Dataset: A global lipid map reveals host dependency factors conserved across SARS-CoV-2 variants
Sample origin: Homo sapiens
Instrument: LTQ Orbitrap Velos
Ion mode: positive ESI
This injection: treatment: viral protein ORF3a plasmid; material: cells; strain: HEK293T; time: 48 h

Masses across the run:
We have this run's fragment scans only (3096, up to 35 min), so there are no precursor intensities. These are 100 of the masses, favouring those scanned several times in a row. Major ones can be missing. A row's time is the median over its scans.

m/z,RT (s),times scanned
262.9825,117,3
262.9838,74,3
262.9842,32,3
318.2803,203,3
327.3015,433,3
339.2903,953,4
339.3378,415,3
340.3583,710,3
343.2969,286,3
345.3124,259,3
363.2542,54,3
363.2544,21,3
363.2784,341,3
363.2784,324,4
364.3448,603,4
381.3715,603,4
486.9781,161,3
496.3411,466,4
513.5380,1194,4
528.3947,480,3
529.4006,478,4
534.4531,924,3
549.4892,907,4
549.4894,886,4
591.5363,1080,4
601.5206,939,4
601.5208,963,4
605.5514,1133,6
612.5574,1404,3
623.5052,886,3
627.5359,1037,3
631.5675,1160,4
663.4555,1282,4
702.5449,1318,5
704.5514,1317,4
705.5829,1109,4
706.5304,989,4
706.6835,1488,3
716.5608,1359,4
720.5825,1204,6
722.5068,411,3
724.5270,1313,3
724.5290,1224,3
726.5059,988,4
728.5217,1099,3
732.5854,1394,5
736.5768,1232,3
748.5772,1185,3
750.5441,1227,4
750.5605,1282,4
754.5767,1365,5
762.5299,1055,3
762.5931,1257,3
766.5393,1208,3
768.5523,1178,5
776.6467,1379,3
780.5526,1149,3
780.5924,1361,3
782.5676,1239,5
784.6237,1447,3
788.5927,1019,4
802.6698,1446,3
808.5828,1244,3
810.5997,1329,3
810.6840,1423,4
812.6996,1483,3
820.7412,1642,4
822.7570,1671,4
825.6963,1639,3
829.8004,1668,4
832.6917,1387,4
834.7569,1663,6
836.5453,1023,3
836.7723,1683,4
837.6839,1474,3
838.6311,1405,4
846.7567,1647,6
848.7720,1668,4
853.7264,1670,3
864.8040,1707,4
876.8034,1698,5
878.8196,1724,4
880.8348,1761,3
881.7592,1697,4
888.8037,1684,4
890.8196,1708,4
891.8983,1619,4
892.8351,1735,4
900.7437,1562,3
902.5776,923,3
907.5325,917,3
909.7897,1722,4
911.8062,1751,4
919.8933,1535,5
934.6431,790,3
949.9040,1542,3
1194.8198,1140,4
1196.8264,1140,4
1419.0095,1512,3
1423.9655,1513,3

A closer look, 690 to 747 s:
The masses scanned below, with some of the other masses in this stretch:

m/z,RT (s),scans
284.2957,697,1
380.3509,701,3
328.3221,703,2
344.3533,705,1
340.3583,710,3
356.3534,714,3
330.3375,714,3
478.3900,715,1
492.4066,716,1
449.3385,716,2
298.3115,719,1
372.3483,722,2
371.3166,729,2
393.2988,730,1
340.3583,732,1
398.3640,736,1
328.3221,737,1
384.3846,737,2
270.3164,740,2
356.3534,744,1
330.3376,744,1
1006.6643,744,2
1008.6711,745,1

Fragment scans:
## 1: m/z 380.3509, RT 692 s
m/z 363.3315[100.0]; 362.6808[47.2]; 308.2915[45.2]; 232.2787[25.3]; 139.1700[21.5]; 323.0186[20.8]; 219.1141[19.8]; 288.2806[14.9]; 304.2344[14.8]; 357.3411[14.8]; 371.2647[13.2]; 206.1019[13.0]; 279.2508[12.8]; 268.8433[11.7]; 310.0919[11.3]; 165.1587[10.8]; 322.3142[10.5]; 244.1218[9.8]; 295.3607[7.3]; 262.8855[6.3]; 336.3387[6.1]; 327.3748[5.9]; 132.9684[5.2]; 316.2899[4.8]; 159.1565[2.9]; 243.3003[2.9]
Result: Ion formula probably C22H47NNaO2+. Another ion of the same compound would help confirm this. Much of the strong signal is not assigned to this ion.

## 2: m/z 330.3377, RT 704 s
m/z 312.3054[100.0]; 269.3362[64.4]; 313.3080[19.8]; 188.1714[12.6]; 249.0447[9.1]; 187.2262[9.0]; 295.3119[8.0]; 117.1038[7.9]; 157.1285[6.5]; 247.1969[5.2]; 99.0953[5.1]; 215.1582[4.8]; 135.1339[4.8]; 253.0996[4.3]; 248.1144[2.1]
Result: Ion formula probably C20H44NO2+. Much of the strong signal is not assigned to this ion.

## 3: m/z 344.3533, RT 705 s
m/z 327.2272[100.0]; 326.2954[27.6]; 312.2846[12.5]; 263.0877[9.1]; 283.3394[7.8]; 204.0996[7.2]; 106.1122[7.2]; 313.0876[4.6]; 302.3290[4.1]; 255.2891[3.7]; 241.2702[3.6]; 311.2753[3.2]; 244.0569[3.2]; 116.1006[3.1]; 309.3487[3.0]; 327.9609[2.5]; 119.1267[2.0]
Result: Ion formula probably C21H46NO2+. A better scan would help confirm this. Much of the strong signal is not assigned to this ion.

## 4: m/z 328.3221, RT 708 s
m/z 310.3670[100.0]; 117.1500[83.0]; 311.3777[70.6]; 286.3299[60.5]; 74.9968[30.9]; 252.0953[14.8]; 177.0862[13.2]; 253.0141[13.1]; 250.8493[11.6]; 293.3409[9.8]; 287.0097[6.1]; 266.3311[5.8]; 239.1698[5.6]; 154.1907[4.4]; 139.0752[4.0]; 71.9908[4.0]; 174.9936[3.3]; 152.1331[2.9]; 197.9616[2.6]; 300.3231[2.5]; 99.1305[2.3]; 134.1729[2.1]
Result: Ion formula probably C20H42NO2+. Much of the strong signal is not assigned to this ion.

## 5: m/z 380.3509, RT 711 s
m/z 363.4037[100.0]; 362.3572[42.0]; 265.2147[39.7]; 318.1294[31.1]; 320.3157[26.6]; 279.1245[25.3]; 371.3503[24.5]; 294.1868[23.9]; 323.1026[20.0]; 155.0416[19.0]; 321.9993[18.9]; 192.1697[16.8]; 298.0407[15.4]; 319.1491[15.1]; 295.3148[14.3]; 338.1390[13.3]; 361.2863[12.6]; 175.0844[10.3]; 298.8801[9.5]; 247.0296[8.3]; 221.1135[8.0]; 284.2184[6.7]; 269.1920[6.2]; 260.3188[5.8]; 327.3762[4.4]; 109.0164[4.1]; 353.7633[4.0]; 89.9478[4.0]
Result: Ion formula probably C22H47NNaO2+. Another ion of the same compound would help confirm this. Much of the strong signal is not assigned to this ion.

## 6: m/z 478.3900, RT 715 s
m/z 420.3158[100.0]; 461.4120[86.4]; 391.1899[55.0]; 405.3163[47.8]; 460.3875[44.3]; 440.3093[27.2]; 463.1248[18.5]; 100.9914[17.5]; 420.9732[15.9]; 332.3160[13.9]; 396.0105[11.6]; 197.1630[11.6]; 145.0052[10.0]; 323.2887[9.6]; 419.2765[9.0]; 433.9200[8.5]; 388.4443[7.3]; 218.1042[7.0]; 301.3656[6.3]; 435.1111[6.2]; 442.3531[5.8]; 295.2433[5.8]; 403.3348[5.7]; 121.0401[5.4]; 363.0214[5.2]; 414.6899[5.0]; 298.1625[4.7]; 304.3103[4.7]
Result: Ion formula probably C29H52NO4+. Much of the strong signal is not assigned to this ion.

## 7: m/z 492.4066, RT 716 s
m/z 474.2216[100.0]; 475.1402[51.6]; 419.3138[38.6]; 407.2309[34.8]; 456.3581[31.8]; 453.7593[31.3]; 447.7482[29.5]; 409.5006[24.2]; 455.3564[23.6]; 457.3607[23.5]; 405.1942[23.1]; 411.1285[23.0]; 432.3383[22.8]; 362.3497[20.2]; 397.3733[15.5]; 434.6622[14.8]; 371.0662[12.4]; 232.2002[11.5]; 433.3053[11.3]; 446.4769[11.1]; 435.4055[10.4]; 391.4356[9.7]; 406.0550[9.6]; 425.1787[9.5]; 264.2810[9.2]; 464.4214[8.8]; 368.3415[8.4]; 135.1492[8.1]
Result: Ion formula probably C30H54NO4+. A better scan would help confirm this. Much of the strong signal is not assigned to this ion.

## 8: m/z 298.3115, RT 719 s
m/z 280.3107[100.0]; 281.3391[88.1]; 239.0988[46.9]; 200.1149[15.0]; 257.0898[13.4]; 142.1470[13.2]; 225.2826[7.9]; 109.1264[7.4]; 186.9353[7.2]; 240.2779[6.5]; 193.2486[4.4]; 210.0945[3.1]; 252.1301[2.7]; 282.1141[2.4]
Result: Ion formula probably C19H40NO+. Much of the strong signal is not assigned to this ion.

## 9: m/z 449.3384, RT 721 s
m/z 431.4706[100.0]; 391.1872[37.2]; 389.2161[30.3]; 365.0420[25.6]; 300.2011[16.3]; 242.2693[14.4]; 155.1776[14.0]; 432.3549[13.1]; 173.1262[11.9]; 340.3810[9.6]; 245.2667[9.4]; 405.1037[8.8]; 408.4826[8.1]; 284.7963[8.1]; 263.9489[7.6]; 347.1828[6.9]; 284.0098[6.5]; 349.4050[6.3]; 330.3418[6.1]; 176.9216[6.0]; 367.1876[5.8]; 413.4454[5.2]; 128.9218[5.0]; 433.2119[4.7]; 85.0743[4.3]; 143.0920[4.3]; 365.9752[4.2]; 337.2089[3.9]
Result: Ion formula probably C26H45N2O4+. A better scan would help confirm this. Much of the strong signal is not assigned to this ion.

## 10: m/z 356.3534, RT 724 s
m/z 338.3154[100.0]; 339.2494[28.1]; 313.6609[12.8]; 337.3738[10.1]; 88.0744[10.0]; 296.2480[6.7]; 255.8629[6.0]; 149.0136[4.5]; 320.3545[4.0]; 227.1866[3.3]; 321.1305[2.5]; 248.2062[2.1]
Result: Ion formula C22H46NO2+; adduct and structure open.

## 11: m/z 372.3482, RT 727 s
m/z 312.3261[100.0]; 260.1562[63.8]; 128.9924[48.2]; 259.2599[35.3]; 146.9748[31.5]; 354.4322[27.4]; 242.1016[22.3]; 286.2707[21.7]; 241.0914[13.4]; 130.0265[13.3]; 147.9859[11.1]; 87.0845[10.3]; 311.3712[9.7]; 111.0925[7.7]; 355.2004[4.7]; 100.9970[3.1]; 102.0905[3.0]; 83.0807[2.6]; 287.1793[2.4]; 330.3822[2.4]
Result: Ion formula C22H46NO3+; adduct and structure open. Much of the strong signal is not assigned to this ion.

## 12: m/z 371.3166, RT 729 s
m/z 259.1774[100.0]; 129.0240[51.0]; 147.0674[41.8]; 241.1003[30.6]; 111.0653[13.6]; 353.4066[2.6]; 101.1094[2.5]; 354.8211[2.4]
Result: Ion formula C22H43O4+; adduct and structure open. A better scan would help confirm this. Much of the strong signal is not assigned to this ion.

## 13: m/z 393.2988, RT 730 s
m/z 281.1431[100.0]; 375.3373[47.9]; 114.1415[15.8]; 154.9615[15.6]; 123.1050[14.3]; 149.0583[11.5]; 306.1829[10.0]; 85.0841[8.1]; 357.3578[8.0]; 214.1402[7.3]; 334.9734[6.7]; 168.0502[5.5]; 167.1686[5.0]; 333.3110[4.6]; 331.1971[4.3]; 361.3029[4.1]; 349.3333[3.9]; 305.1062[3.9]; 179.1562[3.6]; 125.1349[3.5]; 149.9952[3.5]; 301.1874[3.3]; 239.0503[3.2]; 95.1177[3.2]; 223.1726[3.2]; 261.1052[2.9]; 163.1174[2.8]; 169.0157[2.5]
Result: Ion formula C22H42NaO4+; adduct and structure open. Another ion of the same compound would help confirm this. Much of the strong signal is not assigned to this ion.

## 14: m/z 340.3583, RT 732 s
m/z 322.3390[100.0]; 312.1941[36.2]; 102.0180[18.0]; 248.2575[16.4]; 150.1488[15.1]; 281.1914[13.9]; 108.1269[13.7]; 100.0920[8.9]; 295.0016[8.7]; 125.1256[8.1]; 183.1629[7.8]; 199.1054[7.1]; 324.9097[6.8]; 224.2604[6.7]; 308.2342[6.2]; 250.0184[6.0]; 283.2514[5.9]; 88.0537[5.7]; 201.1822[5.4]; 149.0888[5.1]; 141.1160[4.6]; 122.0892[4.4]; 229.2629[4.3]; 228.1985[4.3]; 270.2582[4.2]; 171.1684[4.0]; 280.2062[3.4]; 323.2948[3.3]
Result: Ion formula probably C22H46NO+. A better scan would help confirm this. Much of the strong signal is not assigned to this ion.

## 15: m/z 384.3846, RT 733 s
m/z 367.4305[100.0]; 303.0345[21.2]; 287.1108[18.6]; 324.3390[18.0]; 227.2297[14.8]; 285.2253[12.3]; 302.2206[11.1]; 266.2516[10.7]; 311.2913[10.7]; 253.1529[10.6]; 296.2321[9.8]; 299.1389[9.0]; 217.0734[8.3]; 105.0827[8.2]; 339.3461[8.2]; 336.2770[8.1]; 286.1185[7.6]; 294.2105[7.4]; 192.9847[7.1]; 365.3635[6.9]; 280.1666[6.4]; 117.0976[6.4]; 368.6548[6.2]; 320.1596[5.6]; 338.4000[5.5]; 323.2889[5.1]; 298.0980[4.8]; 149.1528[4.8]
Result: Ion formula probably C24H50NO2+. Much of the strong signal is not assigned to this ion.

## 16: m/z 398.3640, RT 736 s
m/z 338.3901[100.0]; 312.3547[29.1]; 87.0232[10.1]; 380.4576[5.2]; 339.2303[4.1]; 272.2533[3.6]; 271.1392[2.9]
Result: Ion formula probably C24H48NO3+. A better scan would help confirm this. Much of the strong signal is not assigned to this ion.

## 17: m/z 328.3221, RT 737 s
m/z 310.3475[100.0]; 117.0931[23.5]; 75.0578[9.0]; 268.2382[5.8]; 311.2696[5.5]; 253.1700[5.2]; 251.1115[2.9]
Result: Ion formula probably C20H42NO2+. Much of the strong signal is not assigned to this ion.

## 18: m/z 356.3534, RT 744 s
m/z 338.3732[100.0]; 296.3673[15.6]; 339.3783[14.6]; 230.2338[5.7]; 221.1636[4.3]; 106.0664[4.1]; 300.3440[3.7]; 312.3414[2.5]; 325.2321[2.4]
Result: Ion formula C22H46NO2+; adduct and structure open. A better scan would help confirm this. Much of the strong signal is not assigned to this ion.

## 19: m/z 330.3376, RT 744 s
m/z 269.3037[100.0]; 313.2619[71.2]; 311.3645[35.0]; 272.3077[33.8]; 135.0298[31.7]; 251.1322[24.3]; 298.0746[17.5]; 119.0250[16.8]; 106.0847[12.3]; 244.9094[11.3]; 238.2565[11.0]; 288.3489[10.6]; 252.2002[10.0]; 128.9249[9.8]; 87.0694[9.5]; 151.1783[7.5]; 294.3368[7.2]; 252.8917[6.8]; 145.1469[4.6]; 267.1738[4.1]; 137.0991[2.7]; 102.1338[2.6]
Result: Ion formula probably C20H44NO2+. Much of the strong signal is not assigned to this ion.

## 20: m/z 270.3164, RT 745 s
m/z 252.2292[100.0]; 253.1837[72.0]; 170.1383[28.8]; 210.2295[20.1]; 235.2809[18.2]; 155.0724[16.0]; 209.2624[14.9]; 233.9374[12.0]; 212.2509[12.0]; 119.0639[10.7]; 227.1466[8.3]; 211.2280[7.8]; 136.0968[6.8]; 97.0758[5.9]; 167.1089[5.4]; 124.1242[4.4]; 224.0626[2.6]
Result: Ion formula probably C18H40N+. Much of the strong signal is not assigned to this ion.

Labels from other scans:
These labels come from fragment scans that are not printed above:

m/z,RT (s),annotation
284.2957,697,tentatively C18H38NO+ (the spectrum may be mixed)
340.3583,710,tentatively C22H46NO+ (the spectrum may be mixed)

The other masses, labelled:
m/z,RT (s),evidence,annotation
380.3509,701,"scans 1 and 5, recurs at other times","tentatively C22H47NNaO2+ (the spectrum may be mixed) (perhaps background, or a peak's tail)"
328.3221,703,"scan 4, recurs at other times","tentatively C20H42NO2+ (the spectrum may be mixed) (perhaps background, or a peak's tail)"
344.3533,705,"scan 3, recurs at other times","tentatively C21H46NO2+ (the spectrum may be mixed) (perhaps background, or a peak's tail)"
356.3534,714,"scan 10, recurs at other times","probably C22H46NO2+ (perhaps background, or a peak's tail)"
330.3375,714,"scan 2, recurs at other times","tentatively C20H44NO2+ (the spectrum may be mixed) (perhaps background, or a peak's tail)"
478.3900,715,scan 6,tentatively C29H52NO4+ (the spectrum may be mixed)
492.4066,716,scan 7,tentatively C30H54NO4+ (the spectrum may be mixed)
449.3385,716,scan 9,tentatively C26H45N2O4+ (the spectrum may be mixed)
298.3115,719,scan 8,tentatively C19H40NO+ (the spectrum may be mixed)
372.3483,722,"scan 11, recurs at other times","probably C22H46NO3+ (the spectrum may be mixed) (perhaps background, or a peak's tail)"
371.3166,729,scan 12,probably C22H43O4+ (the spectrum may be mixed)
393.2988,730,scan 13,probably C22H42NaO4+ (the spectrum may be mixed)
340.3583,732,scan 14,tentatively C22H46NO+ (the spectrum may be mixed)
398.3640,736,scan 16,tentatively C24H48NO3+ (the spectrum may be mixed)
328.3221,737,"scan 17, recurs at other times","tentatively C20H42NO2+ (the spectrum may be mixed) (perhaps background, or a peak's tail)"
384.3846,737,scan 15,tentatively C24H50NO2+ (the spectrum may be mixed)
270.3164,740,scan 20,tentatively C18H40N+ (the spectrum may be mixed)
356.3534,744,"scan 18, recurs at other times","probably C22H46NO2+ (the spectrum may be mixed) (perhaps background, or a peak's tail)"
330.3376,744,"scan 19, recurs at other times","tentatively C20H44NO2+ (the spectrum may be mixed) (perhaps background, or a peak's tail)"
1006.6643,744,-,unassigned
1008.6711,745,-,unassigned